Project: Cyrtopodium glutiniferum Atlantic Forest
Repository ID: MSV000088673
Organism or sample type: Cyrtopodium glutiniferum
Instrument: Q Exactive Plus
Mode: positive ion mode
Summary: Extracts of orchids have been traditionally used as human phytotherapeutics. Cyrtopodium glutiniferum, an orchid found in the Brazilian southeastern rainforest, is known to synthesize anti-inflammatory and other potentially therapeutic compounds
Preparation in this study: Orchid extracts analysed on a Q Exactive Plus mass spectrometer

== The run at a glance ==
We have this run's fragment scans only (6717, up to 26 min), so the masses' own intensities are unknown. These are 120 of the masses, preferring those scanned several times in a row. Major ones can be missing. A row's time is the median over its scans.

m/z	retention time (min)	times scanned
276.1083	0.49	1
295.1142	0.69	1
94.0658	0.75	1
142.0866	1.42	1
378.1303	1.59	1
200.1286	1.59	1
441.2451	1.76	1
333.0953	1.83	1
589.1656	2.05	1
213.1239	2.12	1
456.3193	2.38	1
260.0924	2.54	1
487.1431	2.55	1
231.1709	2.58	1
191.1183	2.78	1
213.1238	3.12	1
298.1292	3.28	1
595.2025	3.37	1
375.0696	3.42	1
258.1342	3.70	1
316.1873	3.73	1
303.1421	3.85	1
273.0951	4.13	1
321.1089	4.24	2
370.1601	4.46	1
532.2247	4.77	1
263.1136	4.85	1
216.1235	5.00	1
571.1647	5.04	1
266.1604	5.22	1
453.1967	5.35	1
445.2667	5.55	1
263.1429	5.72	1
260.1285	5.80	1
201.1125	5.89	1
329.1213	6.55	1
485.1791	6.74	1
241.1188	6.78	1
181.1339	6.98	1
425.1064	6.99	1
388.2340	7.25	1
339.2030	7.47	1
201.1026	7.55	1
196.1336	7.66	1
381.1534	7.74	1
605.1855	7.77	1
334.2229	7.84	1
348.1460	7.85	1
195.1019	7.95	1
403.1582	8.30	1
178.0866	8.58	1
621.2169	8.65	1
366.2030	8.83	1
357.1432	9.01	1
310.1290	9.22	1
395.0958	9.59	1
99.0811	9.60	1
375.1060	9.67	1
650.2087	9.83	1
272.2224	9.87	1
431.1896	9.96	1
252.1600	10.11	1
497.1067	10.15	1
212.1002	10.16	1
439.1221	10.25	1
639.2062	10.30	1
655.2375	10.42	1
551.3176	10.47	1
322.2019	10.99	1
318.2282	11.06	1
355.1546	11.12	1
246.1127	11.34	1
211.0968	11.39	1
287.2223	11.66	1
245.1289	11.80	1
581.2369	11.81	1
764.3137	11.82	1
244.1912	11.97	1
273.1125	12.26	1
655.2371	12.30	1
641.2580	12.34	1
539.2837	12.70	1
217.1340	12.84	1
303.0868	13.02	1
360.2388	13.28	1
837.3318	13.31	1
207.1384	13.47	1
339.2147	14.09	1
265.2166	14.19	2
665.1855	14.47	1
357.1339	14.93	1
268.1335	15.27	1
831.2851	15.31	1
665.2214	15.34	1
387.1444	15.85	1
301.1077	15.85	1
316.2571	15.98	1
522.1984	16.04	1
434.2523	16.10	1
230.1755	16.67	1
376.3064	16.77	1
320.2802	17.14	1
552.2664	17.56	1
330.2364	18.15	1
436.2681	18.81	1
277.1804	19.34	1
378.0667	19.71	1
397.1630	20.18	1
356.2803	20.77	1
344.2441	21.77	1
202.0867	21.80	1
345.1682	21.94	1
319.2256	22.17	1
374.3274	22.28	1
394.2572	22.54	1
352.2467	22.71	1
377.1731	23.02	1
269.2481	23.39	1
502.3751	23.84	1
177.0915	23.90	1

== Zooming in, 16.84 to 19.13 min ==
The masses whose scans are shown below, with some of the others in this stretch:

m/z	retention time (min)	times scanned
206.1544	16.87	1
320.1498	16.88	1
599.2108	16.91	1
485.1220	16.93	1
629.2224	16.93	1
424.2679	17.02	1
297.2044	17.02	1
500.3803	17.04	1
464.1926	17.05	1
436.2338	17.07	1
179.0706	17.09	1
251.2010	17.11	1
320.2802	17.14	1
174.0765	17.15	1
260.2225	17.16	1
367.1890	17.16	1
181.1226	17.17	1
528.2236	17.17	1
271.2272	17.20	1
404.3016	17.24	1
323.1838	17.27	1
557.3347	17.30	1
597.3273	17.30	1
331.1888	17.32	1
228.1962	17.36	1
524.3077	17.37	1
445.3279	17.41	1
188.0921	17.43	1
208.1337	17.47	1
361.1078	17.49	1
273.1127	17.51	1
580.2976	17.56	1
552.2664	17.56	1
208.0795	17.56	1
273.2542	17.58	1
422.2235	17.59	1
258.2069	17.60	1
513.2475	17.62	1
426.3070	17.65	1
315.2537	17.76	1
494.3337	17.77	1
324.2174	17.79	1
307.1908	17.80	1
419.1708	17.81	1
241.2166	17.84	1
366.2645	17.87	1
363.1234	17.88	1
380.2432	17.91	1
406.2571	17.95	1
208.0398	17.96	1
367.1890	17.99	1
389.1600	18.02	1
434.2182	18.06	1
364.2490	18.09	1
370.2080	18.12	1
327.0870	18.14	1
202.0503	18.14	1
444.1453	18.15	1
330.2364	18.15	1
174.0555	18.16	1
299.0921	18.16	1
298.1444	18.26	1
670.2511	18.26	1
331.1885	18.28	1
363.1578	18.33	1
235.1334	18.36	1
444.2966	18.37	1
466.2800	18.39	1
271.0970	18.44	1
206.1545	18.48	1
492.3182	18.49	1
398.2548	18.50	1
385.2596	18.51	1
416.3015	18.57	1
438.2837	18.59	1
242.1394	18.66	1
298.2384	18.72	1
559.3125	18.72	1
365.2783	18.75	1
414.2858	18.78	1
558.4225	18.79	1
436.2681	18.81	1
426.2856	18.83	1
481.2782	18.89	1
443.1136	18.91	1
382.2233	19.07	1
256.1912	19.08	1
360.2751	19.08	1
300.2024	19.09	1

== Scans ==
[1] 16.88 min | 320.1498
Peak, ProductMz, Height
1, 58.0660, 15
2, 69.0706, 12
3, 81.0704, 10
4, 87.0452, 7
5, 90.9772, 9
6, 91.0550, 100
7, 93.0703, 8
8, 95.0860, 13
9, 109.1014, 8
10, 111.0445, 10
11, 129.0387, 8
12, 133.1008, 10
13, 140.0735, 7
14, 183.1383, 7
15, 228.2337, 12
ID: Likely formula C17H21NO5 ([M+H]+, ion C17H22NO5+).
Peaks: m/z 183.1383 C11H19O2+ loss of C6H3NO3; m/z 111.0445 C6H7O2+; m/z 109.1014 C8H13+; m/z 95.0860 C7H11+; m/z 93.0703 C7H9+; m/z 91.0550 C7H7+; m/z 87.0452 C4H7O2+; m/z 81.0704 C6H9+; m/z 69.0706 C5H9+; m/z 58.0660 C3H8N+

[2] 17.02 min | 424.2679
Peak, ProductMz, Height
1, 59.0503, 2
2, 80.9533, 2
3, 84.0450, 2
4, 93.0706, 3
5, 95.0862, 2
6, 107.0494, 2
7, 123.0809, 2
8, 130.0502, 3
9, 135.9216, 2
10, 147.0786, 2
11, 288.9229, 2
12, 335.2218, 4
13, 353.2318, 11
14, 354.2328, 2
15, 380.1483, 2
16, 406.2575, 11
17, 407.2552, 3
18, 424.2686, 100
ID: Likely formula C21H39NO6 ([M+Na]+, ion C21H39NNaO6+).
Peaks: m/z 424.2686 C21H39NNaO6+ (precursor); m/z 353.2318 C18H34NaO5+ loss of C3H5NO; m/z 335.2218 C18H32NaO4+ loss of C3H7NO2; m/z 147.0786 C8H12NaO+; m/z 130.0502 C5H8NO3+; m/z 123.0809 C8H11O+; m/z 107.0494 C7H7O+; m/z 95.0862 C7H11+; m/z 93.0706 C7H9+; m/z 84.0450 C4H6NO+; m/z 59.0503 C3H7O+

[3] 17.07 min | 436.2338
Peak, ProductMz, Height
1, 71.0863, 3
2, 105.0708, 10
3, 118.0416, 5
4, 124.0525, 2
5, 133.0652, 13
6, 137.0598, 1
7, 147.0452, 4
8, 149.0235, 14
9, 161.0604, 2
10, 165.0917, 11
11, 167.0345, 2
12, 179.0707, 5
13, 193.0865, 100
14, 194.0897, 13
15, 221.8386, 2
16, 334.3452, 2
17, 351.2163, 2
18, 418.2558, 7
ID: Likely formula C23H30O7 ([M+NH4]+, ion C23H34NO7+).
Peaks: m/z 193.0865 C11H13O3+; m/z 179.0707 C10H11O3+; m/z 165.0917 C10H13O2+; m/z 149.0235 C8H5O3+; m/z 147.0452 C9H7O2+; m/z 133.0652 C9H9O+; m/z 105.0708 C8H9+
Possible structures for C23H30O7 [M+NH4]+ (probability): C=CCc1cc(OC)c(OC(C)C(O)c2cc(OC)c(OC)c(OC)c2)c(OC)c1: 0.25; C=CCc1cc(OC)c(OC(C)C(OC)c2cc(OC)c(O)c(OC)c2)c(OC)c1 (in silico): 0.09; other: 0.66

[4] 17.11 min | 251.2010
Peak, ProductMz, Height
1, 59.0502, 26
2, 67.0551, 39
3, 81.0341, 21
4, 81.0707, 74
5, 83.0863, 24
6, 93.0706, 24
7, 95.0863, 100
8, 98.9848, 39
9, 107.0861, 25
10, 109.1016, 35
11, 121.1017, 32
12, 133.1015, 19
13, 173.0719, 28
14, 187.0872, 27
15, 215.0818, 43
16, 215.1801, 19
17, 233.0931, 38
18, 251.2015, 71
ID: Composition C16H27O2+; not identified further. This scan alone may not settle the call.
Peaks: m/z 251.2015 C16H27O2+ (precursor); m/z 215.1801 C16H23+ loss of 2 H2O; m/z 133.1015 C10H13+ loss of C6H14O2; m/z 121.1017 C9H13+ loss of C7H14O2; m/z 109.1016 C8H13+ loss of C8H14O2; m/z 107.0861 C8H11+ loss of C8H16O2; m/z 95.0863 C7H11+ loss of C9H16O2; m/z 93.0706 C7H9+ loss of C9H18O2; m/z 83.0863 C6H11+ loss of C10H16O2; m/z 81.0707 C6H9+ loss of C10H18O2; m/z 81.0341 C5H5O+ loss of C11H22O; m/z 67.0551 C5H7+ loss of C11H20O2; m/z 59.0502 C3H7O+ loss of C13H20O

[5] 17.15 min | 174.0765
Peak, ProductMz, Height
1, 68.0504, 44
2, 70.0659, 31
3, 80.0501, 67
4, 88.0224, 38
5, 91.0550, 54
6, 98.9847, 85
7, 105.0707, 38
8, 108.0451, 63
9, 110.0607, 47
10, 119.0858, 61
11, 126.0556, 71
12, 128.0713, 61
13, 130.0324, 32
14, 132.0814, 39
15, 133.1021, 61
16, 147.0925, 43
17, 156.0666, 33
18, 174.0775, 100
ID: Tentative composition C7H12NO4+.
Peaks: m/z 174.0775 C7H12NO4+ (precursor); m/z 156.0666 C7H10NO3+ loss of H2O; m/z 128.0713 C6H10NO2+ loss of CH2O2; m/z 126.0556 C6H8NO2+ loss of CH4O2; m/z 110.0607 C6H8NO+ loss of CH2O2 + H2O; m/z 108.0451 C6H6NO+; m/z 80.0501 C5H6N+ loss of C2H6O4; m/z 70.0659 C4H8N+ loss of C3H4O4; m/z 68.0504 C4H6N+ loss of C3H6O4

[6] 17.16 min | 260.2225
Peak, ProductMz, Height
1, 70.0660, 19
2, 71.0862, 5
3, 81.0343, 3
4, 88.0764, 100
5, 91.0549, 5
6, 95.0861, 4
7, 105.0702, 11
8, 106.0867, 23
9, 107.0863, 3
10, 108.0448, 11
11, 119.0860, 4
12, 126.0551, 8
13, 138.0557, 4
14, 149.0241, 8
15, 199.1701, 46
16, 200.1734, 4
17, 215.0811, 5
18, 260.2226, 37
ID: Likely formula C14H29NO3 ([M+H]+, ion C14H30NO3+). Likely class: Fatty Acyls.
Peaks: m/z 260.2226 C14H30NO3+ (precursor); m/z 199.1701 C12H23O2+ loss of C2H7NO; m/z 106.0867 C4H12NO2+ loss of C10H18O; m/z 105.0702 C8H9+; m/z 91.0549 C7H7+; m/z 88.0764 C4H10NO+ loss of C10H20O2; m/z 71.0862 C5H11+ loss of C9H19NO3; m/z 70.0660 C4H8N+ loss of C10H22O3

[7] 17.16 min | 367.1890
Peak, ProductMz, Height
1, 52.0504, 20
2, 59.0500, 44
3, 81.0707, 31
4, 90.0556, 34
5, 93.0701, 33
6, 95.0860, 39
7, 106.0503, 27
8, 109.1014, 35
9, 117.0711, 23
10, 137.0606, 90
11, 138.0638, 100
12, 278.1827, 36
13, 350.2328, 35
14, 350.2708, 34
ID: Tentative composition C21H28NaO4+. This scan alone may not settle the call.
Peaks: m/z 137.0606 C8H9O2+; m/z 117.0711 C9H9+; m/z 109.1014 C8H13+; m/z 95.0860 C7H11+; m/z 93.0701 C7H9+; m/z 81.0707 C6H9+; m/z 59.0500 C3H7O+
Possible structures for C21H28O4 [M+Na]+ (probability): 11-Nor-9-carboxy-.DELTA.9-THC, CCCCCc1cc(O)c2c(c1)OC(C)(C)C1CCC(C(=O)O)=CC21: 0.18; other: 0.82

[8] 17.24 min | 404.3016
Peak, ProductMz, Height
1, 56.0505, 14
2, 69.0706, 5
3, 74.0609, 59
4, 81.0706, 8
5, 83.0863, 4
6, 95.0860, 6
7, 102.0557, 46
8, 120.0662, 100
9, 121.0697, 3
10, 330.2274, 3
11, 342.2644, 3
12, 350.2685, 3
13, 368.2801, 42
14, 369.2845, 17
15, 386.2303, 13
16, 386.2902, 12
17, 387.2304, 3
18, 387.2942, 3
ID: Likely formula C21H41NO6 ([M+H]+, ion C21H42NO6+).
Peaks: m/z 120.0662 C4H10NO3+; m/z 102.0557 C4H8NO2+; m/z 95.0860 C7H11+; m/z 83.0863 C6H11+; m/z 81.0706 C6H9+; m/z 74.0609 C3H8NO+; m/z 69.0706 C5H9+; m/z 56.0505 C3H6N+

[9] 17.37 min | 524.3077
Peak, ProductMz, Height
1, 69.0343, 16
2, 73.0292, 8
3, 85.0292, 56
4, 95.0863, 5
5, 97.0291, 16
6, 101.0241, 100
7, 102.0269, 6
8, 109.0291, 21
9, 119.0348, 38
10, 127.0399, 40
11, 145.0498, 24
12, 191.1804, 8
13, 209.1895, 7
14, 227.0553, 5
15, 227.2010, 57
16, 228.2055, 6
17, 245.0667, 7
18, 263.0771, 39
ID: Likely formula C24H42O11 ([M+NH4]+, ion C24H46NO11+). Likely class: Saccharolipids.
Peaks: m/z 263.0771 C10H15O8+; m/z 245.0667 C10H13O7+; m/z 227.2010 C14H27O2+; m/z 191.1804 C14H23+; m/z 145.0498 C6H9O4+; m/z 127.0399 C6H7O3+; m/z 119.0348 C4H7O4+; m/z 109.0291 C6H5O2+; m/z 101.0241 C4H5O3+; m/z 97.0291 C5H5O2+; m/z 95.0863 C7H11+; m/z 85.0292 C4H5O2+; m/z 73.0292 C3H5O2+; m/z 69.0343 C4H5O+

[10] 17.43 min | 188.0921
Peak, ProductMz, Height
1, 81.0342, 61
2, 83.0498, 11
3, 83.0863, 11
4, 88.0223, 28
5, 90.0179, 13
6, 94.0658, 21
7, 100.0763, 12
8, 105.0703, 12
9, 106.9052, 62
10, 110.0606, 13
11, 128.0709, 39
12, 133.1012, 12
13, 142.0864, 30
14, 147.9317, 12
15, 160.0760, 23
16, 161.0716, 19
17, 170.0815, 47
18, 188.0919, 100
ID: Composition C8H14NO4+; not identified further.
Peaks: m/z 188.0919 C8H14NO4+ (precursor); m/z 170.0815 C8H12NO3+ loss of H2O; m/z 142.0864 C7H12NO2+ loss of CH2O2; m/z 128.0709 C6H10NO2+ loss of C2H4O2; m/z 110.0606 C6H8NO+ loss of C2H6O3; m/z 100.0763 C5H10NO+ loss of C3H4O3; m/z 94.0658 C6H8N+ loss of C2H6O4; m/z 83.0863 C6H11+ loss of C2H3NO4; m/z 83.0498 C5H7O+ loss of C3H7NO3; m/z 81.0342 C5H5O+ loss of C3H9NO3

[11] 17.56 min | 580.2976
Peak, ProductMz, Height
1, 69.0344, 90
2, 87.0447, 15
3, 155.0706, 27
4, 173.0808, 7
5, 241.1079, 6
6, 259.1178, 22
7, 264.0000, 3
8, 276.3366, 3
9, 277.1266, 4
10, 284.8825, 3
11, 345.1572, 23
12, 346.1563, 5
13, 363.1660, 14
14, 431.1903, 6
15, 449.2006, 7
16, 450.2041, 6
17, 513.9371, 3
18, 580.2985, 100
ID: Likely formula C26H42O13 ([M+NH4]+, ion C26H46NO13+). Likely class: Carboxylic acids and derivatives.
Peaks: m/z 580.2985 C26H46NO13+ (precursor); m/z 363.1660 C16H27O9+; m/z 345.1572 C16H25O8+; m/z 241.1079 C12H17O5+; m/z 173.0808 C8H13O4+; m/z 155.0706 C8H11O3+; m/z 87.0447 C4H7O2+; m/z 69.0344 C4H5O+
Possible structures for C26H42O13 [M+NH4]+ (probability): CCOC(=O)CC(C)OC(=O)CC(C)OC(=O)CC(C)OC(=O)CC(C)OC(=O)CC(C)OC(=O)CC(C)O (in silico): 0.22; other: 0.78

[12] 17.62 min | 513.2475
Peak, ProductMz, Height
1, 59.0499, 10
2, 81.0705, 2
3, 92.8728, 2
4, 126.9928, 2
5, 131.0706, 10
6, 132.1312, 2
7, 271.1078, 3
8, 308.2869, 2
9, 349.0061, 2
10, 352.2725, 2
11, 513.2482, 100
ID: Likely formula C24H42O9 ([M+K]+, ion C24H42KO9+). Likely class: Fatty Acyls. This ion alone may not settle the call.
Peaks: m/z 513.2482 C24H42KO9+ (precursor); m/z 131.0706 C6H11O3+; m/z 81.0705 C6H9+; m/z 59.0499 C3H7O+

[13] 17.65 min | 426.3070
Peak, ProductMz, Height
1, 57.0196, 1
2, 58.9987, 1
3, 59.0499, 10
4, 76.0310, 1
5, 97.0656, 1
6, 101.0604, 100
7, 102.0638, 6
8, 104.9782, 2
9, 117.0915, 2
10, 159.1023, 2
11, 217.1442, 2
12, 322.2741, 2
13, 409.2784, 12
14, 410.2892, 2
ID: Likely formula C20H40O8 ([M+NH4]+, ion C20H44NO8+). Likely class: Carboxylic acids and derivatives.
Peaks: m/z 101.0604 C5H9O2+; m/z 59.0499 C3H7O+
Possible structures for C20H40O8 [M+NH4]+ (probability): CC(=O)OCC(C)OCC(C)OCC(C)OCC(C)OCC(C)OCC(C)O (in silico): 0.11; CC(=O)OC(C)COC(C)COC(C)COC(C)COC(C)COC(C)CO (in silico): 0.03; other: 0.86

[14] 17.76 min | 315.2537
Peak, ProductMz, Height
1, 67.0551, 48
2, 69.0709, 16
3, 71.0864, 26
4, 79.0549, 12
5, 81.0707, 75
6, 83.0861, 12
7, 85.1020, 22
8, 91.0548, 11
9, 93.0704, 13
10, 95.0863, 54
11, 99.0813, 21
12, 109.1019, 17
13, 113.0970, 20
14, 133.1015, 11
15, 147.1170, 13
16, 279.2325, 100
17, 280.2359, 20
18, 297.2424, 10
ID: Composition C18H35O4+; not identified further. Likely class: Fatty Acyls.
Peaks: m/z 279.2325 C18H31O2+ loss of 2 H2O; m/z 147.1170 C11H15+; m/z 133.1015 C10H13+; m/z 113.0970 C7H13O+; m/z 109.1019 C8H13+; m/z 99.0813 C6H11O+; m/z 95.0863 C7H11+; m/z 93.0704 C7H9+; m/z 91.0548 C7H7+; m/z 85.1020 C6H13+; m/z 83.0861 C6H11+; m/z 81.0707 C6H9+; m/z 79.0549 C6H7+; m/z 71.0864 C5H11+; m/z 69.0709 C5H9+; m/z 67.0551 C5H7+

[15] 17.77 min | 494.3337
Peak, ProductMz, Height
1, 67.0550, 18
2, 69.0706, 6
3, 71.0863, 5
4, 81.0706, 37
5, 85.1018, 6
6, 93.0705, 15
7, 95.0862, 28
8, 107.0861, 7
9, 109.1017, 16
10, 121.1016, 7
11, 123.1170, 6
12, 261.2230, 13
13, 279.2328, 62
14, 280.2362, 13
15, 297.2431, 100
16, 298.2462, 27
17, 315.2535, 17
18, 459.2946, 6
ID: Likely formula C24H44O9 ([M+NH4]+, ion C24H48NO9+).

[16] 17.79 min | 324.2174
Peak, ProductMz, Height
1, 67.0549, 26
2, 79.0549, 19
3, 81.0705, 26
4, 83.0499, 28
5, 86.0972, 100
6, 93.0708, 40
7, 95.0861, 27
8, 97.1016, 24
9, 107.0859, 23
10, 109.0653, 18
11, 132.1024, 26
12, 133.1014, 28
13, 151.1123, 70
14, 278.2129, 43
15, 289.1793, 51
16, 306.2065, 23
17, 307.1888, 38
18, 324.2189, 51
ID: [M+H]+ of C18H29NO4; a weak lead is JA-L-Ile, CCC=CCC1C(=O)CCC1CC(=O)NC(C(=O)O)C(C)CC or something close to it. Likely class: Carboxylic acids and derivatives.
Peaks: m/z 324.2189 C18H30NO4+ (precursor); m/z 278.2129 C17H28NO2+ loss of CH2O2; m/z 151.1123 C10H15O+ loss of C8H15NO3; m/z 133.1014 C10H13+ loss of C8H17NO4; m/z 132.1024 C6H14NO2+ loss of C12H16O2; m/z 109.0653 C7H9O+; m/z 107.0859 C8H11+; m/z 97.1016 C7H13+; m/z 95.0861 C7H11+; m/z 93.0708 C7H9+; m/z 86.0972 C5H12N+; m/z 83.0499 C5H7O+; m/z 81.0705 C6H9+; m/z 79.0549 C6H7+; m/z 67.0549 C5H7+

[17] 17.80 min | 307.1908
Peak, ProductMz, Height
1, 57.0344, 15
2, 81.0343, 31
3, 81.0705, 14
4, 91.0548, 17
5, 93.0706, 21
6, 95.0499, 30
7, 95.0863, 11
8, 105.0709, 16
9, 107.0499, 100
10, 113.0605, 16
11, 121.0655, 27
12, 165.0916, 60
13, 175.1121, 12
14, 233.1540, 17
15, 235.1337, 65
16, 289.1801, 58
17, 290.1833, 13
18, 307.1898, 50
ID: Comes out with scan 16, and together they fit one molecule, C18H29NO4, as [M+H]+ there and [M+H-NH3]+ here. The ion is then C18H27O4+.
Peaks: m/z 307.1898 C18H27O4+ (precursor); m/z 235.1337 C14H19O3+ loss of C4H8O; m/z 233.1540 C15H21O2+ loss of C3H6O2; m/z 175.1121 C12H15O+ loss of C6H12O3; m/z 165.0916 C10H13O2+ loss of C8H14O2; m/z 121.0655 C8H9O+ loss of C10H18O3; m/z 113.0605 C6H9O2+ loss of C12H18O2; m/z 107.0499 C7H7O+; m/z 105.0709 C8H9+; m/z 95.0863 C7H11+; m/z 95.0499 C6H7O+; m/z 93.0706 C7H9+; m/z 91.0548 C7H7+; m/z 81.0705 C6H9+; m/z 81.0343 C5H5O+; m/z 57.0344 C3H5O+

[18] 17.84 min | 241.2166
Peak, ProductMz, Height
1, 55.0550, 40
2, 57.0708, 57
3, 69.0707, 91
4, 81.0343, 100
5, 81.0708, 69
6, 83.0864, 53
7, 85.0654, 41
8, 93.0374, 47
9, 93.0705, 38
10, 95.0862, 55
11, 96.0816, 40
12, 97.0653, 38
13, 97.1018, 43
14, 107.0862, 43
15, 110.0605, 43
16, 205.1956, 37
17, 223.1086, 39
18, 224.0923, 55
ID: Composition C15H29O2+; not identified further.
Peaks: m/z 205.1956 C15H25+ loss of 2 H2O; m/z 107.0862 C8H11+; m/z 97.1018 C7H13+ loss of C8H16O2; m/z 97.0653 C6H9O+ loss of C9H20O; m/z 95.0862 C7H11+ loss of C8H18O2; m/z 93.0705 C7H9+; m/z 85.0654 C5H9O+ loss of C10H20O; m/z 83.0864 C6H11+ loss of C9H18O2; m/z 81.0708 C6H9+ loss of C9H20O2; m/z 81.0343 C5H5O+; m/z 69.0707 C5H9+ loss of C10H20O2; m/z 57.0708 C4H9+ loss of C11H20O2; m/z 55.0550 C4H7+ loss of C11H22O2

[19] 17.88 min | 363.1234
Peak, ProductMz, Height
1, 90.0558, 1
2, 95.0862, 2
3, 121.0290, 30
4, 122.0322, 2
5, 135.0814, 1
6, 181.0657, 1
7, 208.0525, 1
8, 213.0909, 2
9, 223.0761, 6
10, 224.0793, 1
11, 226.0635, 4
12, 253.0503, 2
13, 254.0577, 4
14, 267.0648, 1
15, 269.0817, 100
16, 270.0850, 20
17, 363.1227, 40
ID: Composition C22H19O5+; not identified further.
Peaks: m/z 363.1227 C22H19O5+ (precursor); m/z 269.0817 C16H13O4+ loss of C6H6O; m/z 223.0761 C15H11O2+ loss of C7H8O3; m/z 121.0290 C7H5O2+

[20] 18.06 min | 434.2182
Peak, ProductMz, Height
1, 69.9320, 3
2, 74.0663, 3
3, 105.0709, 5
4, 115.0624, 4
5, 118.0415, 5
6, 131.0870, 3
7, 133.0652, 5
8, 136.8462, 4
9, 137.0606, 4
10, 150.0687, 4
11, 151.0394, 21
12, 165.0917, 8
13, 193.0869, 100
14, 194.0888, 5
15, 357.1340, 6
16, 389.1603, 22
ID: Likely formula C23H28O7 ([M+NH4]+, ion C23H32NO7+).
Peaks: m/z 193.0869 C11H13O3+; m/z 165.0917 C10H13O2+; m/z 151.0394 C8H7O3+; m/z 133.0652 C9H9O+; m/z 105.0709 C8H9+
Possible structures for C23H28O7 [M+NH4]+ (probability): C=CCc1cc(OC)c(OC(C)C(OC(C)=O)c2ccc(O)c(OC)c2)c(OC)c1: 0.06; C=CCc1cc(OC)c(OC(C)C(=O)c2cc(OC)c(OC)c(OC)c2)c(OC)c1: 0.04; other: 0.90

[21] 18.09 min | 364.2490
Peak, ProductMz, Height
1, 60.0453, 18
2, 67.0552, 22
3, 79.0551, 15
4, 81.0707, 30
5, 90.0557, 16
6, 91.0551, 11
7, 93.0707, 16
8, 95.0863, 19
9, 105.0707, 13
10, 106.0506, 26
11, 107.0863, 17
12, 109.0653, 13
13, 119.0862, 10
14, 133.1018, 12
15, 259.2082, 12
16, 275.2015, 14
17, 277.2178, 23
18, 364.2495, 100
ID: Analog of FA 18:3 amide of serine; mass difference -2.0157, -H2. Likely C21H33NO4, observed as [M+H]+. Treat the relationship as a lead only.
Peaks: m/z 364.2495 C21H34NO4+ (precursor); m/z 133.1018 C10H13+; m/z 119.0862 C9H11+; m/z 109.0653 C7H9O+; m/z 107.0863 C8H11+; m/z 106.0506 C3H8NO3+; m/z 105.0707 C8H9+; m/z 95.0863 C7H11+; m/z 93.0707 C7H9+; m/z 91.0551 C7H7+; m/z 81.0707 C6H9+; m/z 79.0551 C6H7+; m/z 67.0552 C5H7+; m/z 60.0453 C2H6NO+

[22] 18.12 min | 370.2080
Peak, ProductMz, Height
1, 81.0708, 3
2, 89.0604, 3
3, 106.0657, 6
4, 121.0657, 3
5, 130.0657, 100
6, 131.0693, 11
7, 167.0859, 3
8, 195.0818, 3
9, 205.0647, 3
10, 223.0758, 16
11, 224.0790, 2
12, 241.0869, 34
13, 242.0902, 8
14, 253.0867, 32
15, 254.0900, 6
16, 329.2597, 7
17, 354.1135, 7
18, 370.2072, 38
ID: Fragments with one fitting formula: 130.0657 C9H8N+, 106.0657 C7H8N+. Possible markers: 130.0657 (indole methylene).

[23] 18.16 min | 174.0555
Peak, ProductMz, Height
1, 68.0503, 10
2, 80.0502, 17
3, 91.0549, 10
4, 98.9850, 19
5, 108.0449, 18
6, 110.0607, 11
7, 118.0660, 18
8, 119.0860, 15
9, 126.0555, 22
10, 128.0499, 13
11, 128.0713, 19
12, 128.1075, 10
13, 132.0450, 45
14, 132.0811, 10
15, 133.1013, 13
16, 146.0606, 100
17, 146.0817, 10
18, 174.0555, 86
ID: Composition C10H8NO2+; not identified further.
Peaks: m/z 174.0555 C10H8NO2+ (precursor); m/z 146.0606 C9H8NO+ loss of CO; m/z 132.0450 C8H6NO+ loss of C2H2O; m/z 128.0499 C9H6N+ loss of CH2O2; m/z 118.0660 C8H8N+ loss of C2O2; m/z 108.0449 C6H6NO+ loss of C4H2O; m/z 91.0549 C7H7+ loss of C3HNO2

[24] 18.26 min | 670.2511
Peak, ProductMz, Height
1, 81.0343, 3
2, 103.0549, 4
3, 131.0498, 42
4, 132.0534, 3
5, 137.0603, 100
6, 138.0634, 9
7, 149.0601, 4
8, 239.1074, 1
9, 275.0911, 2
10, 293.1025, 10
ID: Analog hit: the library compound | O=C(C=Cc1ccccc1)OC1C(O)C(CO)OC(Oc2ccc(COC(=O)CC(O)(Cc3ccccc3)C(=O)O)cc2)C1O | [M+NH4]+ | delta +30.0106 | +CH2O. Likely C34H36O13, observed as [M+NH4]+. Treat the relationship as a lead only.
Peaks: m/z 239.1074 C16H15O2+; m/z 149.0601 C9H9O2+; m/z 137.0603 C8H9O2+; m/z 131.0498 C9H7O+; m/z 103.0549 C8H7+; m/z 81.0343 C5H5O+

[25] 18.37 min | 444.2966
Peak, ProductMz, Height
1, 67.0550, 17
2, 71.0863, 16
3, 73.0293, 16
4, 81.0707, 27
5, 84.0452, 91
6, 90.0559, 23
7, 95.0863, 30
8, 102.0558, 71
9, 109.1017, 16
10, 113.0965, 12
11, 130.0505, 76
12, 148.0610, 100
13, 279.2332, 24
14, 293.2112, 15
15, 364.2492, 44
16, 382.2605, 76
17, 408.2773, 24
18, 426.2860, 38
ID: Likely formula C23H41NO7 ([M+H]+, ion C23H42NO7+). Likely class: Carboxylic acids and derivatives.
Peaks: m/z 408.2773 C23H38NO5+ loss of 2 H2O; m/z 382.2605 C21H36NO5+ loss of C2H6O2; m/z 279.2332 C18H31O2+ loss of C5H11NO5; m/z 148.0610 C5H10NO4+; m/z 130.0505 C5H8NO3+; m/z 113.0965 C7H13O+; m/z 109.1017 C8H13+; m/z 102.0558 C4H8NO2+; m/z 95.0863 C7H11+; m/z 90.0559 C3H8NO2+; m/z 84.0452 C4H6NO+; m/z 81.0707 C6H9+; m/z 73.0293 C3H5O2+; m/z 71.0863 C5H11+; m/z 67.0550 C5H7+
Possible structures for C23H41NO7 [M+H]+ (probability): 2-(17-carboxyheptadecanoylamino)pentanedioic acid, O=C(O)CCCCCCCCCCCCCCCCC(=O)NC(CCC(=O)O)C(=O)O: 0.10; other: 0.90

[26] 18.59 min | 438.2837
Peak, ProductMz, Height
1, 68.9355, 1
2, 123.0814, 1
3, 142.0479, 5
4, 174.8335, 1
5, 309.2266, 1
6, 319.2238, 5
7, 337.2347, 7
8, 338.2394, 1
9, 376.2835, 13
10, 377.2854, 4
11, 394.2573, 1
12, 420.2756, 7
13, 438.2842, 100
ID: Likely formula C22H41NO6 ([M+Na]+, ion C22H41NNaO6+). Likely class: Carboxylic acids and derivatives. This ion alone may not settle the call.
Peaks: m/z 438.2842 C22H41NNaO6+ (precursor); m/z 420.2756 C22H39NNaO5+ loss of H2O; m/z 376.2835 C21H39NNaO3+ loss of CH2O3; m/z 142.0479 C4H9NNaO3+; m/z 123.0814 C8H11O+

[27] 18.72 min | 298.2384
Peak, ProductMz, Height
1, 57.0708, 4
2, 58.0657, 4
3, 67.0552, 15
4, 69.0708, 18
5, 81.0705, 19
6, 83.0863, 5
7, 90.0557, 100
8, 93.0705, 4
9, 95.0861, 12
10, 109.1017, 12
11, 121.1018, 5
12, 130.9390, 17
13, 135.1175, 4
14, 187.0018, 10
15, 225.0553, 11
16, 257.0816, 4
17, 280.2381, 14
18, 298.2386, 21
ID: Likely formula C17H31NO3 ([M+H]+, ion C17H32NO3+).
Peaks: m/z 298.2386 C17H32NO3+ (precursor); m/z 121.1018 C9H13+ loss of C8H19NO3; m/z 109.1017 C8H13+ loss of C9H19NO3; m/z 95.0861 C7H11+; m/z 93.0705 C7H9+; m/z 90.0557 C3H8NO2+; m/z 83.0863 C6H11+; m/z 81.0705 C6H9+; m/z 69.0708 C5H9+; m/z 67.0552 C5H7+

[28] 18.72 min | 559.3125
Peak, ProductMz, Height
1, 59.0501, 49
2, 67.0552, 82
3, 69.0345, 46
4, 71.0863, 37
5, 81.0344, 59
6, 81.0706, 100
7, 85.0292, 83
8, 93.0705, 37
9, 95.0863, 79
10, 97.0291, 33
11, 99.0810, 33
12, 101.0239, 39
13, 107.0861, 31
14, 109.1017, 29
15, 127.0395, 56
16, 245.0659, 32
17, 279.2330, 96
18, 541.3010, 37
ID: Composition C28H47O11+; not identified further.
Peaks: m/z 279.2330 C18H31O2+; m/z 127.0395 C6H7O3+; m/z 109.1017 C8H13+; m/z 107.0861 C8H11+; m/z 101.0239 C4H5O3+; m/z 99.0810 C6H11O+; m/z 97.0291 C5H5O2+; m/z 95.0863 C7H11+; m/z 93.0705 C7H9+; m/z 85.0292 C4H5O2+; m/z 81.0706 C6H9+; m/z 81.0344 C5H5O+; m/z 71.0863 C5H11+; m/z 69.0345 C4H5O+; m/z 67.0552 C5H7+; m/z 59.0501 C3H7O+

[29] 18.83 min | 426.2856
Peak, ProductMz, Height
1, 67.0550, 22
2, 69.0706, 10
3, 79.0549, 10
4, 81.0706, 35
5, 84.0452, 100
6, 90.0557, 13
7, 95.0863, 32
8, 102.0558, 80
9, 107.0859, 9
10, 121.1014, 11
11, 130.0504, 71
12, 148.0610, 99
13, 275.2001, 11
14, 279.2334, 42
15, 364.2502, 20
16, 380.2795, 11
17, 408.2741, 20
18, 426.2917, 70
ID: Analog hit: FA 19:2 amide of glutamic acid | [M+H]+ | delta +1.9793 | +O -CH2. So [M+H]+ of C23H39NO6. Treat the relationship as a lead only.
Peaks: m/z 426.2917 C23H40NO6+ (precursor); m/z 279.2334 C18H31O2+ loss of C5H9NO4; m/z 148.0610 C5H10NO4+; m/z 130.0504 C5H8NO3+; m/z 121.1014 C9H13+; m/z 107.0859 C8H11+; m/z 102.0558 C4H8NO2+; m/z 95.0863 C7H11+; m/z 84.0452 C4H6NO+; m/z 81.0706 C6H9+; m/z 79.0549 C6H7+; m/z 69.0706 C5H9+; m/z 67.0550 C5H7+

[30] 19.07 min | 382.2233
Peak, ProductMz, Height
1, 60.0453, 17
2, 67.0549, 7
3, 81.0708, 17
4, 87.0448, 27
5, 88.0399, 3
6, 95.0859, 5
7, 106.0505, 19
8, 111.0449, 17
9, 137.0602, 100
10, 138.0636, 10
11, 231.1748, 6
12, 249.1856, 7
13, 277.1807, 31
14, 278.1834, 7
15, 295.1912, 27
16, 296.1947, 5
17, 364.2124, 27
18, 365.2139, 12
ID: Composition C20H32NO6+; not identified further.
Peaks: m/z 295.1912 C17H27O4+ loss of C3H5NO2; m/z 277.1807 C17H25O3+ loss of C3H7NO3; m/z 249.1856 C16H25O2+ loss of C4H7NO4; m/z 231.1748 C16H23O+ loss of C4H9NO5; m/z 137.0602 C8H9O2+; m/z 111.0449 C6H7O2+; m/z 106.0505 C3H8NO3+; m/z 95.0859 C7H11+; m/z 87.0448 C4H7O2+; m/z 81.0708 C6H9+; m/z 67.0549 C5H7+; m/z 60.0453 C2H6NO+

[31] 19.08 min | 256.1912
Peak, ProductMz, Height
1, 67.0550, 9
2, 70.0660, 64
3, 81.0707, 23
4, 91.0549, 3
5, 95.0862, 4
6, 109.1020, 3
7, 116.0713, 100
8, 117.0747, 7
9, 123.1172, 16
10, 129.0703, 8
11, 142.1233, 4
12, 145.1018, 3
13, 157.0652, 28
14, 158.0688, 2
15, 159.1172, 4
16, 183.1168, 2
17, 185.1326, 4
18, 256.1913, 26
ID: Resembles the [M+H]+ spectrum of Leu-C9:0 (CCCCCCCCC(=O)NC(CC(C)C)C(=O)O, m/z 272.2220); the precursor differs by -CH4. Formula C14H25NO3, [M+H]+. Treat the relationship as a lead only.
Peaks: m/z 256.1913 C14H26NO3+ (precursor); m/z 145.1018 C11H13+; m/z 129.0703 C10H9+; m/z 123.1172 C9H15+ loss of C5H11NO3; m/z 116.0713 C5H10NO2+ loss of C9H16O; m/z 109.1020 C8H13+ loss of C6H13NO3; m/z 95.0862 C7H11+ loss of C7H15NO3; m/z 91.0549 C7H7+; m/z 81.0707 C6H9+ loss of C8H17NO3; m/z 70.0660 C4H8N+ loss of C10H18O3; m/z 67.0550 C5H7+ loss of C9H19NO3

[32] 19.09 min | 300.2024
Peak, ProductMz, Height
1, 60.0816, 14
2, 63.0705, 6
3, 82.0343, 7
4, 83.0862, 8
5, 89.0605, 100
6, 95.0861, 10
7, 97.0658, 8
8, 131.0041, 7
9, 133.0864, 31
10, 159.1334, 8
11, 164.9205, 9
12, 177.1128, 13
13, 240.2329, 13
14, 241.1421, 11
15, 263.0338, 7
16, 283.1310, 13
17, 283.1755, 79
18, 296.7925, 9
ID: Best structure, with high confidence: Hexaethylene glycol, OCCOCCOCCOCCOCCOCCO (C12H26O7, [M+NH4]+). Likely class: Organooxygen compounds.
Peaks: m/z 133.0864 C6H13O3+ (*CCOCCOCCO); m/z 97.0658 C6H9O+; m/z 95.0861 C7H11+; m/z 89.0605 C4H9O2+ (*CCOCCO); m/z 83.0862 C6H11+
Possible structures for C12H26O7 [M+NH4]+ (probability): Hexaethylene glycol, OCCOCCOCCOCCOCCOCCO: 0.92; other: 0.08

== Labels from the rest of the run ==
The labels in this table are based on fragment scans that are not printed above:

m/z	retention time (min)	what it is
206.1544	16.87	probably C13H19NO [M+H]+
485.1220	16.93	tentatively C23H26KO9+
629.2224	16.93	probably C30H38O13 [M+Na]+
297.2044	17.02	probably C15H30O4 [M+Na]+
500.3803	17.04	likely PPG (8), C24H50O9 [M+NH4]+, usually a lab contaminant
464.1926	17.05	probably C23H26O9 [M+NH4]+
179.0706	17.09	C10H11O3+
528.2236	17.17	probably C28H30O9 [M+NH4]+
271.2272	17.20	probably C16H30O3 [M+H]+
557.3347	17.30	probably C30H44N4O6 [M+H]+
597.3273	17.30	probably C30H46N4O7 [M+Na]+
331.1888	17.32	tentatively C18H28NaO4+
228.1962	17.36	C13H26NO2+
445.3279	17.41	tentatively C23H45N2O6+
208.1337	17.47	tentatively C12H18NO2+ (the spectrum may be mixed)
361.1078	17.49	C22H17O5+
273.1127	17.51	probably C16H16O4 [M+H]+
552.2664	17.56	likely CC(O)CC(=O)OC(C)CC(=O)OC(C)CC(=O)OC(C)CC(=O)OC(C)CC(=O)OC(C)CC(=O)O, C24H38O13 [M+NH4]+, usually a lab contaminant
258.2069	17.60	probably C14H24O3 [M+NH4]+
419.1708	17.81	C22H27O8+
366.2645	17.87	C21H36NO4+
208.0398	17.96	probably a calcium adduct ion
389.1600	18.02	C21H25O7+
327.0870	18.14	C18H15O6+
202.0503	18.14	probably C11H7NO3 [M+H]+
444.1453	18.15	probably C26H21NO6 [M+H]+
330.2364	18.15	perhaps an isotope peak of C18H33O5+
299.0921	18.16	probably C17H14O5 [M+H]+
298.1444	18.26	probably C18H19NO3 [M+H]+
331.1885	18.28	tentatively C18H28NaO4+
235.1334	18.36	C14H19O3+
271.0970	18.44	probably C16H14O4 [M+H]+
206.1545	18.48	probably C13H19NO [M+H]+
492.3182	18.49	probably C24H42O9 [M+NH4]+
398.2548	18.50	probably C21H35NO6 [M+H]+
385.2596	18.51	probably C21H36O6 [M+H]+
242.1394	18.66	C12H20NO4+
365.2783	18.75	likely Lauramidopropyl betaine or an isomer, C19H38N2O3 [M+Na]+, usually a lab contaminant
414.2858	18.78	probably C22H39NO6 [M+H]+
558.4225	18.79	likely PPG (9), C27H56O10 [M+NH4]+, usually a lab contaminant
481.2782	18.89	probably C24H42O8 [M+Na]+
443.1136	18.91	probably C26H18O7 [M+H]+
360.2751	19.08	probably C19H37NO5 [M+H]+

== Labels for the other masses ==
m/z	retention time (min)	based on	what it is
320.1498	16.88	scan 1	probably C17H21NO5 [M+H]+
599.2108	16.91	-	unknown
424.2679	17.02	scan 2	probably C21H39NO6 [M+Na]+
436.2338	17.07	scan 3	probably C23H30O7 [M+NH4]+
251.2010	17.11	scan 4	probably C16H27O2+
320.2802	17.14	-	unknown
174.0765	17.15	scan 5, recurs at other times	tentatively C7H12NO4+ (perhaps background, or a peak's tail)
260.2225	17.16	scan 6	probably C14H29NO3 [M+H]+
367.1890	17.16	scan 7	tentatively C21H28NaO4+
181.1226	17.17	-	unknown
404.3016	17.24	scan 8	probably C21H41NO6 [M+H]+
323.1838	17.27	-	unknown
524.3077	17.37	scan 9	probably C24H42O11 [M+NH4]+
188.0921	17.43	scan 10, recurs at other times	C8H14NO4+ (perhaps background, or a peak's tail)
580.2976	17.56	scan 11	probably C26H42O13 [M+NH4]+
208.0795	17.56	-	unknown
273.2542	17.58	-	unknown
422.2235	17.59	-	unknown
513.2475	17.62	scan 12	probably C24H42O9 [M+K]+
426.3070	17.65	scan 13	probably C20H40O8 [M+NH4]+
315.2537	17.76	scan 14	C18H35O4+
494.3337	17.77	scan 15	probably C24H44O9 [M+NH4]+
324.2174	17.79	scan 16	tentatively JA-L-Ile or an isomer, C18H29NO4 [M+H]+
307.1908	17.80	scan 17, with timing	probably [M+H-NH3]+ of the molecule that gives 324.2174 (tentatively JA-L-Ile or an isomer)
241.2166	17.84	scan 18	C15H29O2+
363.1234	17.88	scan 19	C22H19O5+
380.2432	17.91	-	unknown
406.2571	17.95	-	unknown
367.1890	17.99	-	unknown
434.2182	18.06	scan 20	probably C23H28O7 [M+NH4]+
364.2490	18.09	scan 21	probably C21H33NO4 [M+H]+
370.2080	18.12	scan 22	unknown
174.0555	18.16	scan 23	C10H8NO2+
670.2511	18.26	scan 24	probably C34H36O13 [M+NH4]+
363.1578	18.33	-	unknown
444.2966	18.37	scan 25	probably C23H41NO7 [M+H]+
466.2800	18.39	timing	probably [M+Na]+ of the molecule that gives 444.2966 (C23H41NO7)
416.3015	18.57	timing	probably [M+H]+ of the molecule that gives 438.2837 (C22H41NO6)
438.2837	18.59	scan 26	probably C22H41NO6 [M+Na]+
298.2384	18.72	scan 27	probably C17H31NO3 [M+H]+
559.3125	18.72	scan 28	C28H47O11+
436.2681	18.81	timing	probably [M+Na]+ of the molecule that gives 414.2858 (C22H39NO6)
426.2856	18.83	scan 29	probably C23H39NO6 [M+H]+
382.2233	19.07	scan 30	C20H32NO6+
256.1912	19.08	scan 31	probably C14H25NO3 [M+H]+
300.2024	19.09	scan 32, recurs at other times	Hexaethylene glycol, C12H26O7 [M+NH4]+, usually a lab contaminant (perhaps background, or a peak's tail)

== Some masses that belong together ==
- At 17.79 min, 2 masses probably come from one molecule, tentatively JA-L-Ile or an isomer (C18H29NO4): 324.2174 [M+H]+ and 307.1908 [M+H-NH3]+.
- At 18.37 min, 2 masses probably come from one molecule, C23H41NO7: 444.2966 [M+H]+ and 466.2800 [M+Na]+.
- At 18.59 min, 2 masses probably come from one molecule, C22H41NO6: 438.2837 [M+Na]+ and 416.3015 [M+H]+.
- At 18.78 min, 2 masses probably come from one molecule, C22H39NO6: 414.2858 [M+H]+ and 436.2681 [M+Na]+.